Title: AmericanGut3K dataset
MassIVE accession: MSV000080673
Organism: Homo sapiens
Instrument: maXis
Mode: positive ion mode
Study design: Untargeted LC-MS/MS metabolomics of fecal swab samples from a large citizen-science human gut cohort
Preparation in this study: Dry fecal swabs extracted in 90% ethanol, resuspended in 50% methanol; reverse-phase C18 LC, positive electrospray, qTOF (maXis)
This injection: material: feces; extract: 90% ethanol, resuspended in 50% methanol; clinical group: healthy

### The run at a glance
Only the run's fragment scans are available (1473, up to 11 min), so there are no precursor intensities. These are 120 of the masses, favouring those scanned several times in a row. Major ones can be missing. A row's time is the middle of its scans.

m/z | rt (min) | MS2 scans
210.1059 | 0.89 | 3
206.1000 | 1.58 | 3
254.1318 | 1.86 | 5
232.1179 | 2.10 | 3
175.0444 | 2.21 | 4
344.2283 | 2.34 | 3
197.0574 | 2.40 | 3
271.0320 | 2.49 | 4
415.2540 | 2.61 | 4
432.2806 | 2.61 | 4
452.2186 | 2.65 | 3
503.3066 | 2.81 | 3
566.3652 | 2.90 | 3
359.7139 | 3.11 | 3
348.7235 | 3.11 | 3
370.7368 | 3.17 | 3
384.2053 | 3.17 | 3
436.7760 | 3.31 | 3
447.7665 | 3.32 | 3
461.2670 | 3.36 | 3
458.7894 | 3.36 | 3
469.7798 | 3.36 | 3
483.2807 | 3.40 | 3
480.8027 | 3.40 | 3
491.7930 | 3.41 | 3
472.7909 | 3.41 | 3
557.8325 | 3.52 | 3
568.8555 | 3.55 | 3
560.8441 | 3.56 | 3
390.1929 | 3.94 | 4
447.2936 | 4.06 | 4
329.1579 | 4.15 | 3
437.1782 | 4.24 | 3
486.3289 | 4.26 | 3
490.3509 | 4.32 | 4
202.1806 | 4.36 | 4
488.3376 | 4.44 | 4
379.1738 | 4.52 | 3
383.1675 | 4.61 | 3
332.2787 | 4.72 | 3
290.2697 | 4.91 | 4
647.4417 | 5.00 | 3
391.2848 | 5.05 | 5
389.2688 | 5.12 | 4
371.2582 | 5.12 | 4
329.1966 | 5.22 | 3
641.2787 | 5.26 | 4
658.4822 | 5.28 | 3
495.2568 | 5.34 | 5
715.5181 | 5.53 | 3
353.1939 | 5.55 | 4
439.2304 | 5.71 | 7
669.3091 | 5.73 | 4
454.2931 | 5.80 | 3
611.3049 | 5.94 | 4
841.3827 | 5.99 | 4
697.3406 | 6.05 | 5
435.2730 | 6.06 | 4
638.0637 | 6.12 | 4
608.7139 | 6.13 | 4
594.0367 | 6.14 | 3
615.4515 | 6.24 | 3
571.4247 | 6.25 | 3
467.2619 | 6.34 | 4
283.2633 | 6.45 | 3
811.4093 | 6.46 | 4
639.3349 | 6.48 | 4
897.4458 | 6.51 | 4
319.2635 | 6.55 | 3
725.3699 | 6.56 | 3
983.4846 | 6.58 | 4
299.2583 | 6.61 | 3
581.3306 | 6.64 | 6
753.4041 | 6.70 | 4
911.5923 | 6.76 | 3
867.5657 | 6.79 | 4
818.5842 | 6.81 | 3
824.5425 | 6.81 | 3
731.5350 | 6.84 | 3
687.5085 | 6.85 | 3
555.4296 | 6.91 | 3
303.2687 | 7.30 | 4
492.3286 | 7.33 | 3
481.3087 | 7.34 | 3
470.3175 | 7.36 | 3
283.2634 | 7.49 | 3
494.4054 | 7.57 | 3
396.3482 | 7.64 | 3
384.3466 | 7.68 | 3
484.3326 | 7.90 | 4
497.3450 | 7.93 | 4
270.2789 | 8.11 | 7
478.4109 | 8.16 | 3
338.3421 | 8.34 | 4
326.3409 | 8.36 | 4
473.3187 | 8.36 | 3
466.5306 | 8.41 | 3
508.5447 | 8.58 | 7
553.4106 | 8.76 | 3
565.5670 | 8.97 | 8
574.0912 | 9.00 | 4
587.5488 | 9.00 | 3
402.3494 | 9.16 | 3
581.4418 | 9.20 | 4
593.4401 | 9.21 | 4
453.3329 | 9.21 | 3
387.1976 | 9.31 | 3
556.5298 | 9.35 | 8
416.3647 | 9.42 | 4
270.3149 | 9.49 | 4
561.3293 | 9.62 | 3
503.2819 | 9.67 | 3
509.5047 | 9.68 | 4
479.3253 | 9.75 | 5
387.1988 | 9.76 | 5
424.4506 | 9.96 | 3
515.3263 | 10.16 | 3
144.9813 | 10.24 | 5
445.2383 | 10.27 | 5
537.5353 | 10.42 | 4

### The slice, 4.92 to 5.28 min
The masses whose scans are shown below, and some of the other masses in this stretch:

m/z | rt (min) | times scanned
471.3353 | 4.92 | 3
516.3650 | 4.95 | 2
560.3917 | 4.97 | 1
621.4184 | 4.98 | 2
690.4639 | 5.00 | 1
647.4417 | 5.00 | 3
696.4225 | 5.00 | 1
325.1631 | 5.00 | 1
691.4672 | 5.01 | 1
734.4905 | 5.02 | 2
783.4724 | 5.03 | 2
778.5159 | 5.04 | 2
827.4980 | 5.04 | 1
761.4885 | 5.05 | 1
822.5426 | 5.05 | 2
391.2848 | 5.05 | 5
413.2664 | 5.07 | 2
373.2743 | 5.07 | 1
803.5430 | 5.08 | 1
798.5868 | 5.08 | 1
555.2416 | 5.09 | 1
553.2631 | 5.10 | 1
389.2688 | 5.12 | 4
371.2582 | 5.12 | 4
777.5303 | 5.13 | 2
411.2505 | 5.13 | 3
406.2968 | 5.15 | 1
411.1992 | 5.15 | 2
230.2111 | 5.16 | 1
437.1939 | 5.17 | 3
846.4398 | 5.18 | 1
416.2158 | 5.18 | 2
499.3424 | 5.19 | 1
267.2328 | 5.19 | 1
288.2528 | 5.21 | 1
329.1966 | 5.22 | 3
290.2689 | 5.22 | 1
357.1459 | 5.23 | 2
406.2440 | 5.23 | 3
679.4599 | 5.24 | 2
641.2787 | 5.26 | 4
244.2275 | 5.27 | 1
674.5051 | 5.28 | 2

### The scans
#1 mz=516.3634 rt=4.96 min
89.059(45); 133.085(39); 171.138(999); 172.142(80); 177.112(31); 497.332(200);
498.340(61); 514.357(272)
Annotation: Formula candidates: C26H50N3O7+, score 0.21. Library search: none.

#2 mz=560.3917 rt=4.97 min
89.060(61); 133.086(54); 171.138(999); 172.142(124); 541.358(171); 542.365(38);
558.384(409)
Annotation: Small ions: 171.138 C10H19O2+, 89.060 C4H9O2+. No formula scored well. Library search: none.

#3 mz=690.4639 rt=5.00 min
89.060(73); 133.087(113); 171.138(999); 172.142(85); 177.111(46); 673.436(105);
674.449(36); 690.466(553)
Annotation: [M+NH4]+ of C32H64O14, probably CCCCCCCC(=O)OCCOCCOCCOCCOCCOCCOCCOCCOCCOCCOCCOCCO. Likely class: Fatty Acyls.
Structure candidates for C32H64O14 [M+NH4]+, most likely first: 78% CCCCCCCC(=O)OCCOCCOCCOCCOCCOCCOCCOCCOCCOCCOCCOCCO | 22% other
Annotated peaks: 690.466 C32H68NO14+ (precursor) | 673.436 C32H65O14+ (NH3 lost) | 177.111 C8H17O4+ (*CCOCCOCCOCCO) | 171.138 C10H19O2+ (*CCOC(=O)CCCCCCC) | 89.060 C4H9O2+ (*CCOCCO)

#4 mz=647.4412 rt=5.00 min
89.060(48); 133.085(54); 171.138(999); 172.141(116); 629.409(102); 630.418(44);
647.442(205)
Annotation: Small ions: 171.138 C10H19O2+. Formula candidates: C40H59N2O5+, score 0.36. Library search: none.

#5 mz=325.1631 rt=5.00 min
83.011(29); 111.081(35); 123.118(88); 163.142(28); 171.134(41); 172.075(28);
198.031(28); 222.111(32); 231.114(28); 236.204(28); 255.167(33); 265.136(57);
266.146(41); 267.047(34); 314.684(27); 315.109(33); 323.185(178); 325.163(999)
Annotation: Tentative composition C15H26NaO6+. This scan alone may not settle the call.

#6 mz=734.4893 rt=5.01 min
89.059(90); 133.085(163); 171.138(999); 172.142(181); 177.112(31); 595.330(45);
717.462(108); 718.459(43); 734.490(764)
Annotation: [M+NH4]+ of C34H68O15, probably CCCCCCCC(=O)OCCOCCOCCOCCOCCOCCOCCOCCOCCOCCOCCOCCOCCO.
Structure candidates for C34H68O15 [M+NH4]+, most likely first: 72% CCCCCCCC(=O)OCCOCCOCCOCCOCCOCCOCCOCCOCCOCCOCCOCCOCCO | 4% CCCCC(CC)C(=O)OCCOCCOCCOCCOCCOCCOCCOCCOCCOCCOCCOCCOCCO | 24% other
Annotated peaks: 734.490 C34H72NO15+ (precursor) | 718.459 C33H68NO15+ (CH4 lost) | 717.462 C34H69O15+ (NH3 lost) | 171.138 C10H19O2+ (*CCOC(=O)CCCCCCC) | 133.085 C6H13O3+ (*CCOCCOCCO) | 89.059 C4H9O2+ (*CCOCCO)

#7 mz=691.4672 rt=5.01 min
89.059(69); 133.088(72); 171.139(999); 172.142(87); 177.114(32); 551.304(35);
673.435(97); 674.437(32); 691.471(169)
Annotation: [M+NH4]+ of C32H64O14, probably CCCCCCCC(=O)OCCOCCOCCOCCOCCOCCOCCOCCOCCOCCOCCOCCO. What was isolated is the M+1 isotope of that ion.

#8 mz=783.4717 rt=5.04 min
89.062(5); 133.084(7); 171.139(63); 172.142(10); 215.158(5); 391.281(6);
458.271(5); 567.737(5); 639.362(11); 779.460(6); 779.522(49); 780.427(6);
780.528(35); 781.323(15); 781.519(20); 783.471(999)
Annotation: Tentative composition C36H72NaO16+. This ion alone may not settle the call.

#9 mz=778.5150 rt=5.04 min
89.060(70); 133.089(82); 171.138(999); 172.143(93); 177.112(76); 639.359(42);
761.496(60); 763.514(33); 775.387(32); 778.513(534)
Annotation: [M+NH4]+ of C36H72O16, probably CCCCCCCC(=O)OCCOCCOCCOCCOCCOCCOCCOCCOCCOCCOCCOCCOCCOCCO.
Structure candidates for C36H72O16 [M+NH4]+, most likely first: 70% CCCCCCCC(=O)OCCOCCOCCOCCOCCOCCOCCOCCOCCOCCOCCOCCOCCOCCO | 4% CCCCC(CC)C(=O)OCCOCCOCCOCCOCCOCCOCCOCCOCCOCCOCCOCCOCCOCCO | 26% other
Annotated peaks: 778.513 C36H76NO16+ (precursor) | 177.112 C8H17O4+ (*CCOCCOCCOCCO) | 171.138 C10H19O2+ (*CCOC(=O)CCCCCCC) | 89.060 C4H9O2+ (*CCOCCO)

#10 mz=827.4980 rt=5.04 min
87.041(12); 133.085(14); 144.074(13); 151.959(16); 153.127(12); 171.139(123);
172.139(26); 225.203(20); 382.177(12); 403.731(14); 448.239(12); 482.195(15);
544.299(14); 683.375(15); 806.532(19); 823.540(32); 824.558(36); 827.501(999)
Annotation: Tentative composition C38H76NaO17+. This ion alone may not settle the call.

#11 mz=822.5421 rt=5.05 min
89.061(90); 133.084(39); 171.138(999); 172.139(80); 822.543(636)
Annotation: Tentative composition C38H80NO17+. This ion alone may not settle the call.
Annotated peaks: 822.543 C38H80NO17+ (precursor) | 171.138 C10H19O2+

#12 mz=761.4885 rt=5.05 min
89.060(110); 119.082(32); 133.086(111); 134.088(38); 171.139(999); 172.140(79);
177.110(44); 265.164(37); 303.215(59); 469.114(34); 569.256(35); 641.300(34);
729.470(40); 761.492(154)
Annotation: Comes out with scan 9, and together they fit one molecule, C36H72O16, as [M+NH4]+ there and [M+H]+ here. That would make the ion C36H73O16+.

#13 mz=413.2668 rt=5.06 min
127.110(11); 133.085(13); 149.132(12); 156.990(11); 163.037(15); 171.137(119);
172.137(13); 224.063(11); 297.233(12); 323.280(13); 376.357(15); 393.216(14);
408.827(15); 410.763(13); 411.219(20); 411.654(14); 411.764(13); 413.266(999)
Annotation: C24H38NaO4+; most likely C24H38O4 as [M+Na]+. No structure assigned. This scan alone may not settle the call.
Structure candidates for C24H38O4 [M+Na]+, most likely first: 34% Apocholic acid, CC(CCC(=O)O)C1CCC2=C3CCC4CC(O)CCC4(C)C3CC(O)C21C | 66% other
Annotated peaks: 413.266 C24H38NaO4+ (precursor) | 171.137 C10H19O2+ | 163.037 C7H8NaO3+ | 149.132 C11H17+

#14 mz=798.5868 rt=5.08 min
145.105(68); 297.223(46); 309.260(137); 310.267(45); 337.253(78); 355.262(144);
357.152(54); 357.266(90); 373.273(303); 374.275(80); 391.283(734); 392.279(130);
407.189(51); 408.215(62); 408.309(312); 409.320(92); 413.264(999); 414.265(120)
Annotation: Elutes with scan 13, and together they fit one molecule, C24H38O4, as [M+Na]+ there and [2M+NH4]+ here. The ion is then C48H80NO8+.
Annotated peaks: 408.309 C24H42NO4+ | 408.215 C25H30NO4+ | 392.279 C23H38NO4+ | 391.283 C24H39O4+ | 373.273 C24H37O3+ | 357.152 C17H25O8+ | 355.262 C24H35O2+ | 337.253 C24H33O+ | 297.223 C21H29O+

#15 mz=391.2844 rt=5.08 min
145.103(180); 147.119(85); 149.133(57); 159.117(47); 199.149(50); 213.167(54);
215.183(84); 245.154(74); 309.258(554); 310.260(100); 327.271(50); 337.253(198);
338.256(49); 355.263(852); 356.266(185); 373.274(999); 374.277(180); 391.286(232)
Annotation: Elutes with scan 13, and together they fit one molecule, C24H38O4, as [M+Na]+ there and [M+H]+ here. Tentatively 12-Ketolithocholic acid, CC(CCC(=O)O)C1CCC2C3CCC4CC(O)CCC4(C)C3CC(=O)C12C (C24H38O4, [M+H]+). Likely class: Steroids and steroid derivatives.
Structure candidates for C24H38O4 [M+H]+, most likely first: 59% 12-Ketolithocholic acid, CC(CCC(=O)O)C1CCC2C3CCC4CC(O)CCC4(C)C3CC(=O)C12C | 7% CC(CCC(=O)O)C1CCC2C3CCC4CCCCC4(C)C3C(=O)C(O)C12C | 4% 3beta-Hydroxy-11-oxo-5beta-cholan-24-oic Acid, CC(CCC(=O)O)C1CCC2C3CCC4CC(O)CCC4(C)C3C(=O)CC12C | 4% 3a,7k-chenodeoxy-cholic-acid, CC(CCC(=O)O)C1CCC2C3C(=O)CC4CC(O)CCC4(C)C3CCC12C | 4% 7beta-Hydroxy-12-oxo-5beta-cholan-24-oic Acid, CC(CCC(=O)O)C1CCC2C3C(O)CC4CCCCC4(C)C3CC(=O)C12C | 22% other
Annotated peaks: 391.286 C24H39O4+ (precursor) | 373.274 C24H37O3+ (H2O lost) | 355.263 C24H35O2+ (2 H2O lost) | 337.253 C24H33O+ (3 H2O lost) | 309.258 C23H33+ | 245.154 C16H21O2+ | 159.117 C12H15+ | 149.133 C11H17+

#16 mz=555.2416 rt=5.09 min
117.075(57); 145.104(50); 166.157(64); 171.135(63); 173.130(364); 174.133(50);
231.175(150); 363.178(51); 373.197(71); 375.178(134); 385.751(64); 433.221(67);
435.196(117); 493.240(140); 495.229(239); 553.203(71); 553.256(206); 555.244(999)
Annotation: Tentative composition C25H40NaO12+. This ion alone may not settle the call.

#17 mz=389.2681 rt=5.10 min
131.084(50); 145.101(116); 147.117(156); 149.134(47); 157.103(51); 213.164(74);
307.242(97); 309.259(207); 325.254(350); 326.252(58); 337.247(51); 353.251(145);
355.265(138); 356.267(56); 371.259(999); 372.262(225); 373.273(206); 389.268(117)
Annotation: The ion is C24H37O4+. This scan alone may not settle the call.
Structure candidates for C24H36O4 [M+H]+, most likely first: 27% 3,12-Diketocholanic acid, CC(CCC(=O)O)C1CCC2C3CCC4CC(=O)CCC4(C)C3CC(=O)C12C | 7% 3,11-Dioxo-5beta-cholan-24-oic Acid, CC(CCC(=O)O)C1CCC2C3CCC4CC(=O)CCC4(C)C3C(=O)CC12C | 3% 3alpha-Hydroxy-12-oxo-5beta-chol-7-en-24-oic Acid, CC(CCC(=O)O)C1CCC2C3=CCC4CC(O)CCC4(C)C3CC(=O)C21C | 63% other
Annotated peaks: 389.268 C24H37O4+ (precursor) | 371.259 C24H35O3+ (H2O lost) | 307.242 C23H31+ | 213.164 C16H21+ | 147.117 C11H15+ | 145.101 C11H13+

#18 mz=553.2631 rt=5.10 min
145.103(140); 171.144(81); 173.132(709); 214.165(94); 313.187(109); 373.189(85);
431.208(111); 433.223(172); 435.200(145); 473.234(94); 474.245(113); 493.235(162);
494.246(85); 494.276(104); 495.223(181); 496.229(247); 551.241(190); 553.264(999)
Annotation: Tentative composition C26H42NaO11+. This scan alone may not settle the call.

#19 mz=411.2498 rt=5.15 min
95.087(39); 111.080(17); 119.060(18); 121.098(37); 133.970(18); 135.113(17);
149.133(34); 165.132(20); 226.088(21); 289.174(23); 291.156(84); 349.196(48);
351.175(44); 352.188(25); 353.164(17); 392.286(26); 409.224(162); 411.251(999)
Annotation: Tentative composition C24H36NaO4+.

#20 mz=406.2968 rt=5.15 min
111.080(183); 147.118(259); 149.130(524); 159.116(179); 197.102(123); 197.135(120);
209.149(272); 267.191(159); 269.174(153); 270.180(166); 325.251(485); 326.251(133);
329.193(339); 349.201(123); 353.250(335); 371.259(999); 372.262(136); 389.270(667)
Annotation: The ion is C24H40NO4+. This scan alone may not settle the call.

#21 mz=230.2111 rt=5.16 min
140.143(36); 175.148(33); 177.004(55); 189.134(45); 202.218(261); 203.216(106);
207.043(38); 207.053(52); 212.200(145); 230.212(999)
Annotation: The ion is C13H28NO2+. This scan alone may not settle the call.

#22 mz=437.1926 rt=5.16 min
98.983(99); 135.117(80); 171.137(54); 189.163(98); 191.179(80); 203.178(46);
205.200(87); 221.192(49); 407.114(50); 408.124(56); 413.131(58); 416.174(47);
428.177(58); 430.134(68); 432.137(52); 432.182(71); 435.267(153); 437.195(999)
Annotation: Tentative composition C24H30NaO6+. This scan alone may not settle the call.

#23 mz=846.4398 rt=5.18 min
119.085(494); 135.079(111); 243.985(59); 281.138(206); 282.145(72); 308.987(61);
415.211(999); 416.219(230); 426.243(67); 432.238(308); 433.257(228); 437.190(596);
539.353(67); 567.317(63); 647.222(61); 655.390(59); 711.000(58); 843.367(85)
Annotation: Tentative composition C48H64NO12+. This ion alone may not settle the call.
Annotated peaks: 567.317 C30H47O10+ | 539.353 C37H47O3+ | 437.190 C33H25O+ | 433.257 C25H37O6+ | 432.238 C24H34NO6+ | 426.243 C29H32NO2+ | 415.211 C24H31O6+ | 281.138 C15H21O5+ | 135.079 C9H11O+ | 119.085 C9H11+

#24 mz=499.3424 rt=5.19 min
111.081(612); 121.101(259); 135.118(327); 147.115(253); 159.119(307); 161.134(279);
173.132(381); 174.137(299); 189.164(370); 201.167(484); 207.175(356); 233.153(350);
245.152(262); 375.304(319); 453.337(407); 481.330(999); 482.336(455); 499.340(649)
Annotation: The ion is C31H47O5+.
Structure candidates, most likely first: 29% phytolaccagenic acid, COC(=O)C1(C)CCC2(C(=O)O)CCC3(C)C(=CCC4C5(C)CCC(O)C(C)(CO)C5CCC43C)C2C1 as [M+H-H2O]+ | 9% CC1(C)CCC2(C(=O)O)CCC3(C)C(=CCC4C5(C)CCC6OC(=O)OCC6(C)C5CCC43C)C2C1 as [M+H]+ | 4% CC1CCC2(C(=O)O)CCC3(C)C(=CCC4C5(C)CC(=O)C6OCOCC6(C)C5CCC43C)C2C1C as [M+H]+ | 58% other
Annotated peaks: 499.340 C31H47O5+ (precursor) | 481.330 C31H45O4+ (H2O lost) | 453.337 C30H45O3+ (CH2O2 lost) | 375.304 C28H39+ | 245.152 C16H21O2+ | 233.153 C15H21O2+ | 189.164 C14H21+ | 173.132 C13H17+ | 135.118 C10H15+ | 121.101 C9H13+ | 111.081 C7H11O+

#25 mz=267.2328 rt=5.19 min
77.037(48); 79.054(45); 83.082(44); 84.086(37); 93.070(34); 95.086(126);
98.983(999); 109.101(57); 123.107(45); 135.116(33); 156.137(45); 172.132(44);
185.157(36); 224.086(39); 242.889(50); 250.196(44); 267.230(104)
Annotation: Tentative composition C17H31O2+. Much of the strong signal is not assigned to this ion.

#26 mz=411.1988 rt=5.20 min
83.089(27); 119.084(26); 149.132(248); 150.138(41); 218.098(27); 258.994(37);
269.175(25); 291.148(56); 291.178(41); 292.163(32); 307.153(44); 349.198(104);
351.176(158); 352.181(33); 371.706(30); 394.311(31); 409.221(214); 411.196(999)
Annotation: Tentative composition C19H32NaO8+.
Annotated peaks: 411.196 C19H32NaO8+ (precursor) | 351.176 C17H28NaO6+ (C2H4O2 lost) | 349.198 C18H30NaO5+ (CH2O3 lost) | 307.153 C17H23O5+ | 291.178 C14H27O6+ | 269.175 C15H25O4+ | 149.132 C11H17+

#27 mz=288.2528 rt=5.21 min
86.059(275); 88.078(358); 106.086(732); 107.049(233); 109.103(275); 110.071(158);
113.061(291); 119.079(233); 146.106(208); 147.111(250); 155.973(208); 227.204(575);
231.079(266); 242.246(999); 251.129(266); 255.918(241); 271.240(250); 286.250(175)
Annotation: Losses from the precursor: CH2O2 to 242.246. Small ions: 106.086 C4H12NO2+, 86.059 C4H8NO+. No formula scored well. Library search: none.

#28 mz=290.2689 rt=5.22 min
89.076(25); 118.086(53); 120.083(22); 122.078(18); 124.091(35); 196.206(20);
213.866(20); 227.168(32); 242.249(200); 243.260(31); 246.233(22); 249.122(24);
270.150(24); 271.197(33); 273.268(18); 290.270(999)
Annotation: Tentative composition C16H36NO3+.

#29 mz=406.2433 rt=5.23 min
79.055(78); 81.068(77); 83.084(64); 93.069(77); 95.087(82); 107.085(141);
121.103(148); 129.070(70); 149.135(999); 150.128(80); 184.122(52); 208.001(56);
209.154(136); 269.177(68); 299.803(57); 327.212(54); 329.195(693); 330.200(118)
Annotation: Tentative composition C19H36NO8+. This scan alone may not settle the call. Much of the strong signal is not assigned to this ion.

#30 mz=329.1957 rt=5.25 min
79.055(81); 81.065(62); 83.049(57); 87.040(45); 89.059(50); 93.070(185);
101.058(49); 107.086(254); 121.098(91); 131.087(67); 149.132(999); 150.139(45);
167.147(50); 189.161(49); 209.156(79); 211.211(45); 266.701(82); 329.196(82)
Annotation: C17H29O6+; most likely C17H28O6 as [M+H]+. No structure assigned.
Annotated peaks: 329.196 C17H29O6+ (precursor) | 149.132 C11H17+ | 107.086 C8H11+ | 101.058 C5H9O2+ | 93.070 C7H9+ | 89.059 C4H9O2+ | 83.049 C5H7O+ | 79.055 C6H7+

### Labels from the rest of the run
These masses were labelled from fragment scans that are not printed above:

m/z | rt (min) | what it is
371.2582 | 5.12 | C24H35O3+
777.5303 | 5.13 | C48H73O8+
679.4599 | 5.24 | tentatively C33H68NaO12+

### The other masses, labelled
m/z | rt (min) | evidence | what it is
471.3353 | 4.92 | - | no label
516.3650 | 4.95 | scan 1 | no label
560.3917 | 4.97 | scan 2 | no label
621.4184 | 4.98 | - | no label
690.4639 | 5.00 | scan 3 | likely CCCCCCCC(=O)OCCOCCOCCOCCOCCOCCOCCOCCOCCOCCOCCOCCO, C32H64O14 [M+NH4]+, usually a lab contaminant
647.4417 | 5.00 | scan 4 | no label
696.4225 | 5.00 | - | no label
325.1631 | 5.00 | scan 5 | tentatively C15H26NaO6+
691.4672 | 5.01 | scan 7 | perhaps an isotope peak of C32H68NO14+
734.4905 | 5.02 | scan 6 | likely CCCCCCCC(=O)OCCOCCOCCOCCOCCOCCOCCOCCOCCOCCOCCOCCOCCO, C34H68O15 [M+NH4]+, usually a lab contaminant
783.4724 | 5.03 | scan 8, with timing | probably [M+Na]+ of the molecule that gives 778.5159 (C36H72O16), usually a lab contaminant
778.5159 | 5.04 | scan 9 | likely CCCCCCCC(=O)OCCOCCOCCOCCOCCOCCOCCOCCOCCOCCOCCOCCOCCOCCO, C36H72O16 [M+NH4]+, usually a lab contaminant
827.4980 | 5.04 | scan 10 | tentatively C38H76NaO17+
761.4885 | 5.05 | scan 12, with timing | probably [M+H]+ of the molecule that gives 778.5159 (C36H72O16), usually a lab contaminant
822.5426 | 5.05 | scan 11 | tentatively C38H80NO17+
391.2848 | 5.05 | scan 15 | tentatively 12-Ketolithocholic acid, C24H38O4 [M+H]+
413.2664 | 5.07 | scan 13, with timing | probably [M+Na]+ of the molecule that gives 391.2848 (tentatively 12-Ketolithocholic acid)
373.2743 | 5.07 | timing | probably [M+H-H2O]+ of the molecule that gives 391.2848 (tentatively 12-Ketolithocholic acid)
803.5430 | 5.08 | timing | probably [2M+Na]+ of the molecule that gives 391.2848 (tentatively 12-Ketolithocholic acid)
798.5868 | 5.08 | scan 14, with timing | probably [2M+NH4]+ of the molecule that gives 391.2848 (tentatively 12-Ketolithocholic acid)
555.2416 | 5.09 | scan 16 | tentatively C25H40NaO12+
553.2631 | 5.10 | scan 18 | tentatively C26H42NaO11+
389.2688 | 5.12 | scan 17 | probably C24H37O4+
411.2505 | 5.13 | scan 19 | tentatively C24H36NaO4+
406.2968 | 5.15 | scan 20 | probably C24H40NO4+
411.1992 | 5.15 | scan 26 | tentatively C19H32NaO8+
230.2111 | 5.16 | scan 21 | probably C13H28NO2+
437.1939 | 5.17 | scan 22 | tentatively C24H30NaO6+
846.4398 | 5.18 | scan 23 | tentatively C48H64NO12+
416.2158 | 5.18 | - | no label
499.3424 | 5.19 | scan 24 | C31H47O5+
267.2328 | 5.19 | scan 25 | tentatively C17H31O2+ (the spectrum may be mixed)
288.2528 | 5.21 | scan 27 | no label
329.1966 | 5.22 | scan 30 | probably C17H28O6 [M+H]+
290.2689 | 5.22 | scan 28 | tentatively C16H36NO3+
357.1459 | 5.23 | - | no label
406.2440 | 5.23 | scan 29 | tentatively C19H36NO8+ (the spectrum may be mixed)
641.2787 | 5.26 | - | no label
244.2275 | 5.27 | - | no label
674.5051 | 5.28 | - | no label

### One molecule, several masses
- At 5.04 min, 3 masses probably come from one molecule, likely CCCCCCCC(=O)OCCOCCOCCOCCOCCOCCOCCOCCOCCOCCOCCOCCOCCOCCO (C36H72O16), usually a lab contaminant: 778.5159 [M+NH4]+, 761.4885 [M+H]+ and 783.4724 [M+Na]+.
- At 5.05 min, 5 masses probably come from one molecule, tentatively 12-Ketolithocholic acid (C24H38O4): 391.2848 [M+H]+, 413.2664 [M+Na]+, 373.2743 [M+H-H2O]+, 803.5430 [2M+Na]+ and 798.5868 [2M+NH4]+.